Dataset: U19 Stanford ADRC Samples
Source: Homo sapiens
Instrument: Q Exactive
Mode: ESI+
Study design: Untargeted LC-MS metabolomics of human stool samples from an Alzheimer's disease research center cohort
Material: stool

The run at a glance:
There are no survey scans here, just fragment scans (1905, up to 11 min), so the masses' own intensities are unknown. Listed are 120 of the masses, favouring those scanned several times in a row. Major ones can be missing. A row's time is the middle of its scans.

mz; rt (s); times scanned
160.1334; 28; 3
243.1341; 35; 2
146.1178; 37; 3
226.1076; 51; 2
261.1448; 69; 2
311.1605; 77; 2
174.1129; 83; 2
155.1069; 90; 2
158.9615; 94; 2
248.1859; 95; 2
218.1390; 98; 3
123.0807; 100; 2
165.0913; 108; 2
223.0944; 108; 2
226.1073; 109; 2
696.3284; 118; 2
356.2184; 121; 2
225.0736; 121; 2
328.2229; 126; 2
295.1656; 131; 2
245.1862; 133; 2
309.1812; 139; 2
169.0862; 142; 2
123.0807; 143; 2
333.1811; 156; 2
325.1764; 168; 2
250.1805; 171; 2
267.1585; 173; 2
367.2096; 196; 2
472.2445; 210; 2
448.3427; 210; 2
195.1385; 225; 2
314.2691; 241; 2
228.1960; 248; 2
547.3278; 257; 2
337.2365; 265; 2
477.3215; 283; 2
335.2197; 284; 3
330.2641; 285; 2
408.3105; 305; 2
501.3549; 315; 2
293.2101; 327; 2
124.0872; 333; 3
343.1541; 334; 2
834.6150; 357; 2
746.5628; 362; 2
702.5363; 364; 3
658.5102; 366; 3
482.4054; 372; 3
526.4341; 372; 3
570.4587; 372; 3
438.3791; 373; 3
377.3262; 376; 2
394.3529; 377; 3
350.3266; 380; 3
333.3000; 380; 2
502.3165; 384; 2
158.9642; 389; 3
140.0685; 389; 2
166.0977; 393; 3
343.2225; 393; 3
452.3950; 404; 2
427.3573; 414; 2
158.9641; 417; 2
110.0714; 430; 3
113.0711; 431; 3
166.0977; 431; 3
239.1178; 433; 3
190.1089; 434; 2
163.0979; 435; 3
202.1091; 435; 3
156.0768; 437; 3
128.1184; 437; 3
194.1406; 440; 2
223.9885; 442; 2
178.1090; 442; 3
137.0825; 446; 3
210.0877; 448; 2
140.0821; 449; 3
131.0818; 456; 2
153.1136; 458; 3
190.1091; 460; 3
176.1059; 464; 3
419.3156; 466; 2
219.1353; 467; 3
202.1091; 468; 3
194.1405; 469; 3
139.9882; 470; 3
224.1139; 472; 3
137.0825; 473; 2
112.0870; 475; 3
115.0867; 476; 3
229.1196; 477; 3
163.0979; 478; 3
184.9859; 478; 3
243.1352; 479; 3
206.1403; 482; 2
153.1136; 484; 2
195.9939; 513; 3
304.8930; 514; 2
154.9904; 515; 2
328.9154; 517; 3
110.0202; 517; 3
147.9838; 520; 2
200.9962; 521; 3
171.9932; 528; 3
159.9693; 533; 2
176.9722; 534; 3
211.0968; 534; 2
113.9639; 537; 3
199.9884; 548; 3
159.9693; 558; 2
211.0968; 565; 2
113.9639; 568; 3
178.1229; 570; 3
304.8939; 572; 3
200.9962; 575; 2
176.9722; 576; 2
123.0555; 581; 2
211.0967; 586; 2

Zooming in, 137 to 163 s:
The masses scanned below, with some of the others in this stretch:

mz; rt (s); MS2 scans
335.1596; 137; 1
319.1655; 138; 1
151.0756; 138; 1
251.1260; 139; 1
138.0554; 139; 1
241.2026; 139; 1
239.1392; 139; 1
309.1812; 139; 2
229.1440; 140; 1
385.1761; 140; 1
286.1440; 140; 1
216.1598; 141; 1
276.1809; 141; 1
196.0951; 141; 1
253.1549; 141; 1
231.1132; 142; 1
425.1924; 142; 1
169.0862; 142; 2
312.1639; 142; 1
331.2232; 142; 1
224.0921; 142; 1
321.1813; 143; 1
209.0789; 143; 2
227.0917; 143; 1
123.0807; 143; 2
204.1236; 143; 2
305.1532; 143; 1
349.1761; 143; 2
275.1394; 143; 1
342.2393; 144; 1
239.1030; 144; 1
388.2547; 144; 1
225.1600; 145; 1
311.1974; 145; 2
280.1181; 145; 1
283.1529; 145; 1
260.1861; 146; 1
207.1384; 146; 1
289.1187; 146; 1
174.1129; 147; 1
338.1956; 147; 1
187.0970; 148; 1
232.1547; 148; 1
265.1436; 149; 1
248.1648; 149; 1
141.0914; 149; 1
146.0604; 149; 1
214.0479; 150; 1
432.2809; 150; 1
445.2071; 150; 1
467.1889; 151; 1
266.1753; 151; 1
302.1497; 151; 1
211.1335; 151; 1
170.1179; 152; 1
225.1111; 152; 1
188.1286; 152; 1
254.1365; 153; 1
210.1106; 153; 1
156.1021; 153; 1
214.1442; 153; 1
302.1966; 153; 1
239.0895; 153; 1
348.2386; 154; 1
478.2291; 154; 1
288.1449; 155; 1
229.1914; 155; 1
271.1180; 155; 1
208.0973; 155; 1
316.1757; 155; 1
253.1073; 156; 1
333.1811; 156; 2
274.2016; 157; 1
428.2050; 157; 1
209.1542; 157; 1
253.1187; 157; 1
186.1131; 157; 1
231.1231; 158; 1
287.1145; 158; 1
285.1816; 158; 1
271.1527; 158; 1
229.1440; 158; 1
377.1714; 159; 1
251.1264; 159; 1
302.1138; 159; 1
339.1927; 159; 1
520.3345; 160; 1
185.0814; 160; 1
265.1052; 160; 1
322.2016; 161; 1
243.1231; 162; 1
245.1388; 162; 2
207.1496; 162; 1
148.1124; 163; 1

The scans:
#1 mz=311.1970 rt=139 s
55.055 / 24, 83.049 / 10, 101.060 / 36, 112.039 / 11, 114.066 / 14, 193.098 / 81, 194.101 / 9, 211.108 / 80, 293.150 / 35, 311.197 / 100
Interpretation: Tentative composition C16H27N2O4+. This ion alone may not settle the call.
Peaks: m/z 55.055 C4H7+; m/z 83.049 C5H7O+; m/z 101.060 C5H9O2+; m/z 112.039 C5H6NO2+; m/z 193.098 C10H13N2O2+; m/z 211.108 C10H15N2O3+; m/z 311.197 precursor

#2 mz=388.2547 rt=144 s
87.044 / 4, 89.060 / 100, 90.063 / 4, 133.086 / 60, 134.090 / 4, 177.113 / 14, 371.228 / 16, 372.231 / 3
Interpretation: Likely Octaethylene glycol, OCCOCCOCCOCCOCCOCCOCCOCCO (C16H34O9, [M+NH4]+). Likely class: Organooxygen compounds.
Peaks: m/z 89.060 C4H9O2+ (*CCOCCO); m/z 133.086 C6H13O3+ (*CCOCCOCCO); m/z 177.113 C8H17O4+ (*CCOCCOCCOCCO); m/z 371.228 C16H35O9+ (NH3 lost)
Possible structures for C16H34O9 [M+NH4]+ (probability): Octaethylene glycol, OCCOCCOCCOCCOCCOCCOCCOCCO 90%; something else 10%

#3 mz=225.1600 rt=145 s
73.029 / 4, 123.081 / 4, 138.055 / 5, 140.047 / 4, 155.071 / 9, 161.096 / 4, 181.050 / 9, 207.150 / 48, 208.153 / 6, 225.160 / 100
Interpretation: Likely formula C12H20N2O2 ([M+H]+, ion C12H21N2O2+).
Peaks: m/z 73.029 C3H5O2+; m/z 123.081 C8H11O+; m/z 138.055 C7H8NO2+ (C5H13N lost); m/z 161.096 C11H13O+; m/z 207.150 C12H19N2O+ (H2O lost); m/z 225.160 precursor

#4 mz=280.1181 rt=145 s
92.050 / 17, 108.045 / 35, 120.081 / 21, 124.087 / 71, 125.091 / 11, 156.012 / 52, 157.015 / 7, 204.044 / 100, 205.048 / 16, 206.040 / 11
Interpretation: Low-mass fragments fit 124.087 C6H10N3+, 120.081 C8H10N+, 108.045 C6H6NO+, 92.050 C6H6N+.

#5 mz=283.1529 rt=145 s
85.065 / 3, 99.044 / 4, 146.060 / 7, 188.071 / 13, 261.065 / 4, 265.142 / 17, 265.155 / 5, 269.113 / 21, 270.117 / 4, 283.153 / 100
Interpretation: Neutral losses: H2O to 265.142. Low-mass fragments fit 99.044 C5H7O2+, 85.065 C5H9O+.

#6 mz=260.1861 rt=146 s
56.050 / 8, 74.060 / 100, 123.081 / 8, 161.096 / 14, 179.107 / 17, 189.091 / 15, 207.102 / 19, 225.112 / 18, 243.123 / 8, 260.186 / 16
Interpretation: Composition C13H26NO4+; not identified further.
Peaks: m/z 123.081 C8H11O+; m/z 161.096 C11H13O+; m/z 179.107 C11H15O2+; m/z 260.186 precursor

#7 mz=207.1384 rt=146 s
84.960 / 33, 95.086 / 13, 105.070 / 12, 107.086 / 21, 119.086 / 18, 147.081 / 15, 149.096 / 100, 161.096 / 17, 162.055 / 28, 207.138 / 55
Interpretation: Composition C13H19O2+; not identified further.
Peaks: m/z 95.086 C7H11+; m/z 105.070 C8H9+; m/z 107.086 C8H11+; m/z 119.086 C9H11+ (C4H8O2 lost); m/z 147.081 C10H11O+ (C3H8O lost); m/z 149.096 C10H13O+ (C3H6O lost); m/z 161.096 C11H13O+ (C2H6O lost); m/z 207.138 precursor

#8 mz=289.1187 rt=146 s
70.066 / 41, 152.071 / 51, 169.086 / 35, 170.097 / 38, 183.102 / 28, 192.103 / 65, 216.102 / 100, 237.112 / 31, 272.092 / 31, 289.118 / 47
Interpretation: Likely formula C15H16N2O4 ([M+H]+, ion C15H17N2O4+).
Peaks: m/z 70.066 C4H8N+; m/z 152.071 C8H10NO2+; m/z 169.086 C9H13O3+; m/z 170.097 C12H12N+; m/z 192.103 C11H14NO2+ (C4H3NO2 lost); m/z 216.102 C13H14NO2+ (C2H3NO2 lost); m/z 272.092 C15H14NO4+ (NH3 lost); m/z 289.118 precursor

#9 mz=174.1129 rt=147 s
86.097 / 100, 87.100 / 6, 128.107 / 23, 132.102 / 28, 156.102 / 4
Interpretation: N-acetyl-l-leucine, C8H15NO3, [M+H]+, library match (level 2). SMILES O=C(O)C(CC(C)C)NC(C)=O Regioisomers cannot be ruled out by MS2. Belongs to Carboxylic acids and derivatives.
Peaks: m/z 86.097 C5H12N+ (C3H4O3 lost); m/z 128.107 C7H14NO+ (CH2O2 lost); m/z 132.102 C6H14NO2+ (C2H2O lost); m/z 156.102 C8H14NO2+ (H2O lost)

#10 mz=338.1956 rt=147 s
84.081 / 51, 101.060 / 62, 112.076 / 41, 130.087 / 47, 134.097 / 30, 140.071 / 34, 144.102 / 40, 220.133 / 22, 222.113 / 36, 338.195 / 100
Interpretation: Formula candidates: C18H28NO5+, score 0.25. Low-mass fragments fit 144.102 C7H14NO2+, 140.071 C7H10NO2+, 134.097 C9H12N+, 130.087 C6H12NO2+, 112.076 C6H10NO+, 101.060 C5H9O2+, 84.081 C5H10N+.

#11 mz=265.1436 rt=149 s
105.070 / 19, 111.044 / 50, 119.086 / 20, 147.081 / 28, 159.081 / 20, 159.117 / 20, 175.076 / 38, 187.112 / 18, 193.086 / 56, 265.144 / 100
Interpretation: Composition C15H21O4+; not identified further.
Peaks: m/z 105.070 C8H9+; m/z 111.044 C6H7O2+; m/z 119.086 C9H11+; m/z 147.081 C10H11O+; m/z 159.081 C11H11O+; m/z 159.117 C12H15+; m/z 175.076 C11H11O2+ (C4H10O2 lost); m/z 187.112 C13H15O+ (C2H6O3 lost); m/z 193.086 C11H13O3+ (C4H8O lost); m/z 265.144 precursor

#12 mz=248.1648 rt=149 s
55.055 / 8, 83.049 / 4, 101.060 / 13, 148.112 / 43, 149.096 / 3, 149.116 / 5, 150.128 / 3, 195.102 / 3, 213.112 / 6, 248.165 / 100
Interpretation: Composition C15H22NO2+; not identified further.
Peaks: m/z 55.055 C4H7+; m/z 83.049 C5H7O+; m/z 101.060 C5H9O2+; m/z 148.112 C10H14N+; m/z 149.096 C10H13O+ (C5H9NO lost); m/z 150.128 C10H16N+ (C5H6O2 lost); m/z 248.165 precursor

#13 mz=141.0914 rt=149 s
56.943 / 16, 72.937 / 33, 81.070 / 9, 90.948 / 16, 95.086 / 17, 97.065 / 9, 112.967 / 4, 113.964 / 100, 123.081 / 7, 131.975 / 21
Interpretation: Likely formula C8H12O2 ([M+H]+, ion C8H13O2+). Some main peaks are unassigned, so the spectrum may be mixed.

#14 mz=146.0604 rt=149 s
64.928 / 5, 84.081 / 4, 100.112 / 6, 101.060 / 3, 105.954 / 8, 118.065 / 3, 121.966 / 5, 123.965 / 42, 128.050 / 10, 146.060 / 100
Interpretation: Tentative composition C9H8NO+.

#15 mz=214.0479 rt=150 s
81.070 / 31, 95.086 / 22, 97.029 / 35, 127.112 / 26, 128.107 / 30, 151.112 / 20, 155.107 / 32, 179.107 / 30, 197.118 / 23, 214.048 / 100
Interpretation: Tentative composition C10H9NNaO3+. This ion alone may not settle the call. Some main peaks are unassigned, so the spectrum may be mixed.

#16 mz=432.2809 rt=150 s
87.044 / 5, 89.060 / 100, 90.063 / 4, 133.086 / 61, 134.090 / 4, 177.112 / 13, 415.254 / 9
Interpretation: Likely Nonaethylene glycol, OCCOCCOCCOCCOCCOCCOCCOCCOCCO (C18H38O10, [M+NH4]+). Likely class: Organooxygen compounds.
Peaks: m/z 87.044 C4H7O2+; m/z 89.060 C4H9O2+ (*CCOCCO); m/z 133.086 C6H13O3+ (*CCOCCOCCO); m/z 177.112 C8H17O4+ (*CCOCCOCCOCCO); m/z 415.254 C18H39O10+ (NH3 lost)
Possible structures for C18H38O10 [M+NH4]+ (probability): Nonaethylene glycol, OCCOCCOCCOCCOCCOCCOCCOCCOCCO 88%; something else 12%

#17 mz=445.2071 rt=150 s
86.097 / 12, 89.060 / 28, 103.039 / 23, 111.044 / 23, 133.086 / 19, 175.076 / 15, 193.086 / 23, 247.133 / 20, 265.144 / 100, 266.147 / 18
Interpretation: Neutral losses: C6H12O6 to 265.144. Low-mass fragments fit 133.086 C6H13O3+, 111.044 C6H7O2+, 103.039 C4H7O3+, 89.060 C4H9O2+, 86.097 C5H12N+.

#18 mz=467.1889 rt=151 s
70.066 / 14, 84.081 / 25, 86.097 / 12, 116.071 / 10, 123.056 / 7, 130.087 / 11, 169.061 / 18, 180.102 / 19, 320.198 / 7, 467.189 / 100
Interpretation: Formula candidates: C19H27N6O8+, score 0.18. Low-mass fragments fit 169.061 C7H9N2O3+, 130.087 C6H12NO2+, 123.056 C6H7N2O+, 116.071 C5H10NO2+, 86.097 C5H12N+, 84.081 C5H10N+, 70.066 C4H8N+.

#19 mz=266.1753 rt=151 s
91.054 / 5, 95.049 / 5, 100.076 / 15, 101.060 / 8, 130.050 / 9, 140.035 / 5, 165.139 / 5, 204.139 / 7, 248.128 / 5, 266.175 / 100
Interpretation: Composition C15H24NO3+; not identified further.
Peaks: m/z 91.054 C7H7+; m/z 95.049 C6H7O+; m/z 100.076 C5H10NO+; m/z 101.060 C5H9O2+; m/z 130.050 C5H8NO3+; m/z 140.035 C6H6NO3+; m/z 204.139 C13H18NO+ (C2H6O2 lost); m/z 266.175 precursor

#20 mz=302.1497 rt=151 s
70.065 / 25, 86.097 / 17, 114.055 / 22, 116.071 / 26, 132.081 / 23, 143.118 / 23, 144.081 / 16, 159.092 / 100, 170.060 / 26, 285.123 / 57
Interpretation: Formula C16H19N3O3, ion [M+H]+. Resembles trp-pro (NC(Cc1c[nH]c2ccccc12)C(=O)N1CCCC1C(=O)O) but not peak for peak; possibly an isomer. Class: Carboxylic acids and derivatives.
Peaks: m/z 132.081 C9H10N+; m/z 144.081 C10H10N+; m/z 159.092 C10H11N2+; m/z 170.060 C11H8NO+; m/z 285.123 C16H17N2O3+ (NH3 lost)

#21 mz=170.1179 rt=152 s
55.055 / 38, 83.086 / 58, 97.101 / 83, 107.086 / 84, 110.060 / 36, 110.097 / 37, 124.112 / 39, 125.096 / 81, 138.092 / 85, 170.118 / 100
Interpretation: Composition C9H16NO2+; not identified further.
Peaks: m/z 55.055 C4H7+; m/z 83.086 C6H11+ (C3H5NO2 lost); m/z 97.101 C7H13+ (C2H3NO2 lost); m/z 107.086 C8H11+ (CH5NO2 lost); m/z 110.060 C6H8NO+ (C3H8O lost); m/z 110.097 C7H12N+ (C2H4O2 lost); m/z 124.112 C8H14N+ (CH2O2 lost); m/z 125.096 C8H13O+ (CH3NO lost); m/z 138.092 C8H12NO+ (CH4O lost); m/z 170.118 precursor

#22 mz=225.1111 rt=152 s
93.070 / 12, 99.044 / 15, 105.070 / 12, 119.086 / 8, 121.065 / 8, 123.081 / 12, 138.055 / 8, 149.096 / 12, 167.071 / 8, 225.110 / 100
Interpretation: Neutral losses: C5H8O4 to 93.070. Low-mass fragments fit 149.096 C10H13O+, 123.081 C8H11O+, 121.065 C8H9O+, 119.086 C9H11+, 105.070 C8H9+, 99.044 C5H7O2+, 93.070 C7H9+.

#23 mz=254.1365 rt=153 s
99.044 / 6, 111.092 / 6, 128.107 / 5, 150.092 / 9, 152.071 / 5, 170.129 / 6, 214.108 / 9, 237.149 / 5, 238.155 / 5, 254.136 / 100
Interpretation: Composition C11H21NNaO4+; not identified further. This ion alone may not settle the call.

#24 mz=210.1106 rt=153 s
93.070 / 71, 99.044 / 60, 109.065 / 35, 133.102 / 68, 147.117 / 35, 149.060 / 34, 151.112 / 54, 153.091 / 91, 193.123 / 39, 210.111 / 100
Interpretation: Low-mass fragments fit 99.044 C5H7O2+.

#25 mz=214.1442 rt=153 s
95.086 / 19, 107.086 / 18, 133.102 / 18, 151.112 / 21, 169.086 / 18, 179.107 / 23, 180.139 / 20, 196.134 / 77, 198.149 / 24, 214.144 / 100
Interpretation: Composition C11H20NO3+; not identified further.
Peaks: m/z 95.086 C7H11+; m/z 107.086 C8H11+; m/z 133.102 C10H13+; m/z 151.112 C10H15O+ (CH5NO2 lost); m/z 169.086 C9H13O3+ (C2H7N lost); m/z 179.107 C11H15O2+ (H2O + NH3 lost); m/z 196.134 C11H18NO2+ (H2O lost); m/z 214.144 precursor

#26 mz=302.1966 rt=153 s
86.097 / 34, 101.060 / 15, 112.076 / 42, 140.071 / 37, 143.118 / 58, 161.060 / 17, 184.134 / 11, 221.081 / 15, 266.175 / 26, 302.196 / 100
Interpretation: Composition C15H28NO5+; not identified further. This scan alone may not settle the call.
Peaks: m/z 101.060 C5H9O2+; m/z 161.060 C10H9O2+; m/z 184.134 C10H18NO2+; m/z 266.175 C15H24NO3+ (2 H2O lost); m/z 302.196 precursor

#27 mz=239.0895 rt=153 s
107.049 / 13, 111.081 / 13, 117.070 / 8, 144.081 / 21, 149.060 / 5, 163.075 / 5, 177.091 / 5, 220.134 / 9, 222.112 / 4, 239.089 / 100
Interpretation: Tentative composition C10H16NaO5+. This ion alone may not settle the call.

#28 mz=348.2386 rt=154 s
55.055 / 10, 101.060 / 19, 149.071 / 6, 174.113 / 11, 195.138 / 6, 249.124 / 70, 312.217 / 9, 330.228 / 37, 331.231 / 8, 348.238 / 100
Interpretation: Tentative composition C17H34NO6+. This scan alone may not settle the call.
Peaks: m/z 55.055 C4H7+; m/z 101.060 C5H9O2+; m/z 174.113 C8H16NO3+; m/z 312.217 C17H30NO4+ (2 H2O lost); m/z 330.228 C17H32NO5+ (H2O lost); m/z 348.238 precursor

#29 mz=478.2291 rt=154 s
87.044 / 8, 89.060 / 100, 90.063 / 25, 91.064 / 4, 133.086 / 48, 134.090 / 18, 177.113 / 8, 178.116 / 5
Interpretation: [M+NH4]+ of C21H32O11; a weak lead is CC(CCc1ccc(O)cc1)OC1OC(COC2OCC(O)(CO)C2O)C(O)C(O)C1O or something close to it.
Peaks: m/z 87.044 C4H7O2+; m/z 89.060 C4H9O2+; m/z 133.086 C6H13O3+; m/z 177.113 C8H17O4+
Possible structures for C21H32O11 [M+NH4]+ (probability): CC(CCc1ccc(O)cc1)OC1OC(COC2OCC(O)(CO)C2O)C(O)C(O)C1O 21%; something else 79%

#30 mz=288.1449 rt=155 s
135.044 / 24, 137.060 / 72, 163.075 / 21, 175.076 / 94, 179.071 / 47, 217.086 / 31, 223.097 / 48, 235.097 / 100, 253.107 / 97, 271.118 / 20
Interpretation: Likely formula C13H18O6 ([M+NH4]+, ion C13H22NO6+).
Peaks: m/z 135.044 C8H7O2+; m/z 137.060 C8H9O2+; m/z 163.075 C10H11O2+; m/z 175.076 C11H11O2+; m/z 179.071 C10H11O3+; m/z 217.086 C13H13O3+; m/z 223.097 C12H15O4+; m/z 235.097 C13H15O4+ (2 H2O + NH3 lost); m/z 253.107 C13H17O5+ (H2O + NH3 lost); m/z 271.118 C13H19O6+ (NH3 lost)

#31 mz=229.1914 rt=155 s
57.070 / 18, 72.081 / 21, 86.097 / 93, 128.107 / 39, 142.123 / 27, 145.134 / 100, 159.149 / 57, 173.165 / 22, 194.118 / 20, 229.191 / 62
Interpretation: Likely formula C12H24N2O2 ([M+H]+, ion C12H25N2O2+). Likely class: Carboximidic acids and derivatives.
Peaks: m/z 57.070 C4H9+; m/z 72.081 C4H10N+; m/z 86.097 C5H12N+; m/z 128.107 C7H14NO+; m/z 142.123 C8H16NO+ (C4H9NO lost); m/z 145.134 C7H17N2O+ (C5H8O lost); m/z 159.149 C8H19N2O+ (C4H6O lost); m/z 173.165 C9H21N2O+ (C3H4O lost); m/z 229.191 precursor
Possible structures for C12H24N2O2 [M+H]+ (probability): CCCCC(=O)NCCCCCNC(C)=O (in silico) 8%; CC(=O)NCCCCCNC(=O)CC(C)C (in silico) 4%; something else 88%

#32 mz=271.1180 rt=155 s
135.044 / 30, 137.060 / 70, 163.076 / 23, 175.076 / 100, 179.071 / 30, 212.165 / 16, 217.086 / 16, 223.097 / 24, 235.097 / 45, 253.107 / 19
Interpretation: Comes out with scan 30, and the two masses fit one molecule, C13H18O6, as [M+NH4]+ there and [M+H]+ here. The ion is then C13H19O6+.
Peaks: m/z 135.044 C8H7O2+; m/z 137.060 C8H9O2+; m/z 163.076 C10H11O2+; m/z 175.076 C11H11O2+; m/z 179.071 C10H11O3+ (C3H8O3 lost); m/z 217.086 C13H13O3+ (3 H2O lost); m/z 223.097 C12H15O4+ (CH4O2 lost); m/z 235.097 C13H15O4+ (2 H2O lost); m/z 253.107 C13H17O5+ (H2O lost)

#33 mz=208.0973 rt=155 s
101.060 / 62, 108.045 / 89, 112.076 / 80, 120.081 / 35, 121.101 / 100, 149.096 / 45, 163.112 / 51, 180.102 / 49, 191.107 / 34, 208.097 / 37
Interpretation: Composition C11H14NO3+; not identified further.
Peaks: m/z 101.060 C5H9O2+; m/z 108.045 C6H6NO+; m/z 112.076 C6H10NO+ (C5H4O2 lost); m/z 120.081 C8H10N+ (C3H4O3 lost); m/z 121.101 C9H13+ (C2HNO3 lost); m/z 149.096 C10H13O+ (CHNO2 lost); m/z 180.102 C10H14NO2+ (CO lost); m/z 208.097 precursor

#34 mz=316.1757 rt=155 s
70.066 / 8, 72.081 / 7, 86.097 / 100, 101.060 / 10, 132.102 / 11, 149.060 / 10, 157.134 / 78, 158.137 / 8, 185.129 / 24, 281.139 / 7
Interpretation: Likely formula C15H25NO6 ([M+H]+, ion C15H26NO6+). This scan alone may not settle the call.
Peaks: m/z 70.066 C4H8N+; m/z 72.081 C4H10N+; m/z 86.097 C5H12N+; m/z 101.060 C5H9O2+; m/z 132.102 C6H14NO2+; m/z 149.060 C9H9O2+; m/z 281.139 C15H21O5+ (H2O + NH3 lost)

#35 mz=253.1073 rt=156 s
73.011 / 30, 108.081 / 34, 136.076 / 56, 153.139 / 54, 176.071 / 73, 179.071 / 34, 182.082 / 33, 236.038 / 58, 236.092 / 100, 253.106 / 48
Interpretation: Composition C13H17O5+; not identified further. This ion alone may not settle the call.

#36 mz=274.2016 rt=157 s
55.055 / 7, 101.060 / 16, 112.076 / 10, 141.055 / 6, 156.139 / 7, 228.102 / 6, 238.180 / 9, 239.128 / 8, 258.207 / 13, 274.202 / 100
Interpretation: Likely formula C14H27NO4 ([M+H]+, ion C14H28NO4+).
Peaks: m/z 55.055 C4H7+; m/z 101.060 C5H9O2+; m/z 112.076 C6H10NO+; m/z 141.055 C7H9O3+; m/z 156.139 C9H18NO+; m/z 238.180 C14H24NO2+ (2 H2O lost); m/z 274.202 precursor
Possible structures for C14H27NO4 [M+H]+ (probability): O=C(O)CCCCCCCCNCCCCC(=O)O (in silico) 9%; 9-[(2-methylpropan-2-yl)oxycarbonylamino]nonanoic acid, CC(C)(C)OC(=O)NCCCCCCCCC(=O)O 4%; something else 87%

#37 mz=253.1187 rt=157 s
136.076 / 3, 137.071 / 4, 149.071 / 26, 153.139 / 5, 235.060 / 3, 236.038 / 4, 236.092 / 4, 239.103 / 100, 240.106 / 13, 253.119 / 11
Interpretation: Likely formula C12H16N2O4 ([M+H]+, ion C12H17N2O4+).
Peaks: m/z 149.071 C8H9N2O+; m/z 153.139 C9H17N2+ (C3O4 lost); m/z 236.092 C12H14NO4+ (NH3 lost); m/z 239.103 C11H15N2O4+ (CH2 lost); m/z 253.119 precursor

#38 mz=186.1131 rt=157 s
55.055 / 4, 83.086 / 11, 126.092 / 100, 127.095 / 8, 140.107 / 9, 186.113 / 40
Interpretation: Composition C9H16NO3+; not identified further.
Peaks: m/z 55.055 C4H7+; m/z 83.086 C6H11+; m/z 126.092 C7H12NO+ (C2H4O2 lost); m/z 140.107 C8H14NO+ (CH2O2 lost); m/z 186.113 precursor

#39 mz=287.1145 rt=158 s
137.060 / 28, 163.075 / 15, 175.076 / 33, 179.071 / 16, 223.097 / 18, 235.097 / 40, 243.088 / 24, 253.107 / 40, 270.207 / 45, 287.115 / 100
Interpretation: Tentative composition C14H15N4O3+. This scan alone may not settle the call.
Peaks: m/z 137.060 C8H9O2+; m/z 163.075 C10H11O2+; m/z 175.076 C11H11O2+; m/z 179.071 C10H11O3+; m/z 243.088 C12H11N4O2+ (C2H4O lost); m/z 287.115 precursor

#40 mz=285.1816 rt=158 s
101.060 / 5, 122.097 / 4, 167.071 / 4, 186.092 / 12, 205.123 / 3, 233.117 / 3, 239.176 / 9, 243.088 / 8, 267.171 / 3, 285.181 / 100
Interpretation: Tentative composition C14H25N2O4+.
Peaks: m/z 101.060 C5H9O2+; m/z 122.097 C8H12N+; m/z 167.071 C9H11O3+; m/z 186.092 C12H12NO+; m/z 205.123 C13H17O2+; m/z 239.176 C13H23N2O2+ (CH2O2 lost); m/z 267.171 C14H23N2O3+ (H2O lost); m/z 285.181 precursor

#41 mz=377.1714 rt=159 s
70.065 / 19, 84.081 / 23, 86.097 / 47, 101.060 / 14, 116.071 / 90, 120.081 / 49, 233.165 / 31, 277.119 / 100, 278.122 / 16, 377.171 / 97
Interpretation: Formula candidates: C19H25N2O6+, score 0.62. The first would be C19H24N2O6 as [M+H]+. If C19H25N2O6+: fragment formulas: 277.119 C14H17N2O4+, 233.165 C14H21N2O+, 120.081 C8H10N+, 116.071 C5H10NO2+, 101.060 C5H9O2+, 86.097 C5H12N+, 84.081 C5H10N+, 70.065 C4H8N+.

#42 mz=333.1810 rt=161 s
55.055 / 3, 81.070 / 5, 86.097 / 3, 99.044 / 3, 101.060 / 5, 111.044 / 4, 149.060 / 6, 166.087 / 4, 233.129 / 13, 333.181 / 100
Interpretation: Tentative composition C18H25N2O4+.
Peaks: m/z 55.055 C4H7+; m/z 81.070 C6H9+; m/z 86.097 C5H12N+; m/z 99.044 C5H7O2+; m/z 101.060 C5H9O2+; m/z 111.044 C6H7O2+; m/z 149.060 C9H9O2+; m/z 166.087 C9H12NO2+; m/z 233.129 C13H17N2O2+; m/z 333.181 precursor

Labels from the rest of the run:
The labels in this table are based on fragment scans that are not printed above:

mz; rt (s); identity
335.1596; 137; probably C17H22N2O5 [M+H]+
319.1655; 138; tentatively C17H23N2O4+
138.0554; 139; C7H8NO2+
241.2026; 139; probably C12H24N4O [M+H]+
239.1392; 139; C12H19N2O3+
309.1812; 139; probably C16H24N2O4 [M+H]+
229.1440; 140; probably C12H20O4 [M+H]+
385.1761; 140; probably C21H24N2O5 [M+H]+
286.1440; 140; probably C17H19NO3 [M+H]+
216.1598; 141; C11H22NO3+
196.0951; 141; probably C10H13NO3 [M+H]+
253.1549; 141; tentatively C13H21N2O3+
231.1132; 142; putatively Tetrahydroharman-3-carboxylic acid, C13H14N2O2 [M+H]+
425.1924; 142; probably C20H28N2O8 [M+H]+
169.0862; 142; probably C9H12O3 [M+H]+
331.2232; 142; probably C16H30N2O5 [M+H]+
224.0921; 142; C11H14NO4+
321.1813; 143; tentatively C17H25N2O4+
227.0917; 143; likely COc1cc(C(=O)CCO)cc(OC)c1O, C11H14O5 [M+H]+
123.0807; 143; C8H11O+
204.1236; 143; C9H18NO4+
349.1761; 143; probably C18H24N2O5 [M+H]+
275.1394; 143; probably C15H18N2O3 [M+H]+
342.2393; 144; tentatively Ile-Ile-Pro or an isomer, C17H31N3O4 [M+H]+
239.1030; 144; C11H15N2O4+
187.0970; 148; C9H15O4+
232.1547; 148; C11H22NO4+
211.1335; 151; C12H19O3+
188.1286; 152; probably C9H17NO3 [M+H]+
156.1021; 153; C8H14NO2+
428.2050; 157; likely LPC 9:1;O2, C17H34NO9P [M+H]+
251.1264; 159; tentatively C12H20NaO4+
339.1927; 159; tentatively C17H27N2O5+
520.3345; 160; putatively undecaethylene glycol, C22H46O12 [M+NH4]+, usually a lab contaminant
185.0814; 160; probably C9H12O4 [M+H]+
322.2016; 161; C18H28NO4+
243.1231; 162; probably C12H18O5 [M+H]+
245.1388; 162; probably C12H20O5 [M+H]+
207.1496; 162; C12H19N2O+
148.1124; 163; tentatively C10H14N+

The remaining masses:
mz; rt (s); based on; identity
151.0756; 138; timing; probably [M+H-H2O]+ of the molecule that gives 169.0862 (C9H12O3)
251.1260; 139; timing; probably [M+Na]+ of the molecule that gives 229.1440 (C12H20O4)
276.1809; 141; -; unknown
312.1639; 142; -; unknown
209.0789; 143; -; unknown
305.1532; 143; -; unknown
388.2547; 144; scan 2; likely Octaethylene glycol, C16H34O9 [M+NH4]+, usually a lab contaminant
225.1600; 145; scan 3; probably C12H20N2O2 [M+H]+
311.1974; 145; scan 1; tentatively C16H27N2O4+
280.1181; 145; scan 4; unknown
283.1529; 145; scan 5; unknown
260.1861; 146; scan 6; C13H26NO4+
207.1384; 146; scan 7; C13H19O2+
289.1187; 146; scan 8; probably C15H16N2O4 [M+H]+
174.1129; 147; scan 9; putatively N-acetyl-l-leucine or an isomer, C8H15NO3 [M+H]+
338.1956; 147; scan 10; unknown
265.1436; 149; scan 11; C15H21O4+
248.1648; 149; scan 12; C15H22NO2+
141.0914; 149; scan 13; probably C8H12O2 [M+H]+ (the spectrum may be mixed)
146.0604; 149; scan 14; tentatively C9H8NO+
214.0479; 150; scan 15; tentatively C10H9NNaO3+ (the spectrum may be mixed)
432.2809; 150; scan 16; likely Nonaethylene glycol, C18H38O10 [M+NH4]+, usually a lab contaminant
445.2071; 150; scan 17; unknown
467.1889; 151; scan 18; unknown
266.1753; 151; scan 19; C15H24NO3+
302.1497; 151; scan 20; tentatively trp-pro or an isomer, C16H19N3O3 [M+H]+
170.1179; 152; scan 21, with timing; probably [M+H-H2O]+ of the molecule that gives 188.1286 (C9H17NO3)
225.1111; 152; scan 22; unknown
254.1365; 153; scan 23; probably C11H21NNaO4+
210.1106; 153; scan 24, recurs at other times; unknown (perhaps background, or a peak's tail)
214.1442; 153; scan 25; C11H20NO3+
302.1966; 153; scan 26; probably C15H28NO5+
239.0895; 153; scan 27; tentatively C10H16NaO5+
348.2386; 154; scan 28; tentatively C17H34NO6+
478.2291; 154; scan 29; tentatively CC(CCc1ccc(O)cc1)OC1OC(COC2OCC(O)(CO)C2O)C(O)C(O)C1O or an isomer, C21H32O11 [M+NH4]+
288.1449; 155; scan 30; probably C13H18O6 [M+NH4]+
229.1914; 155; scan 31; probably C12H24N2O2 [M+H]+
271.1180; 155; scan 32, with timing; probably [M+H]+ of the molecule that gives 288.1449 (C13H18O6)
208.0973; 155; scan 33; C11H14NO3+
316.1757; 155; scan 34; probably C15H25NO6 [M+H]+
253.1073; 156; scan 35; probably C13H17O5+
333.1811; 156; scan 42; tentatively C18H25N2O4+
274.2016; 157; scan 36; probably C14H27NO4 [M+H]+
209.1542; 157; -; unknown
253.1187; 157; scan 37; probably C12H16N2O4 [M+H]+
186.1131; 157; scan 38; C9H16NO3+
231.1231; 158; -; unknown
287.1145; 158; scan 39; tentatively C14H15N4O3+
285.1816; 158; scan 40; tentatively C14H25N2O4+
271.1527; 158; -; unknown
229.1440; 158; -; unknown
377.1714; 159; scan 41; unknown
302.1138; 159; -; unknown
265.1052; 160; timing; probably [M+Na]+ of the molecule that gives 243.1231 (C12H18O5)

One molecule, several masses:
- At 140 s, 2 masses probably come from one molecule, C12H20O4: 229.1440 [M+H]+ and 251.1260 [M+Na]+.
- At 142 s, 2 masses probably come from one molecule, C9H12O3: 169.0862 [M+H]+ and 151.0756 [M+H-H2O]+.
- At 152 s, 2 masses probably come from one molecule, C9H17NO3: 188.1286 [M+H]+ and 170.1179 [M+H-H2O]+.
- At 155 s, 2 masses probably come from one molecule, C13H18O6: 288.1449 [M+NH4]+ and 271.1180 [M+H]+.
- At 162 s, 2 masses probably come from one molecule, C12H18O5: 243.1231 [M+H]+ and 265.1052 [M+Na]+.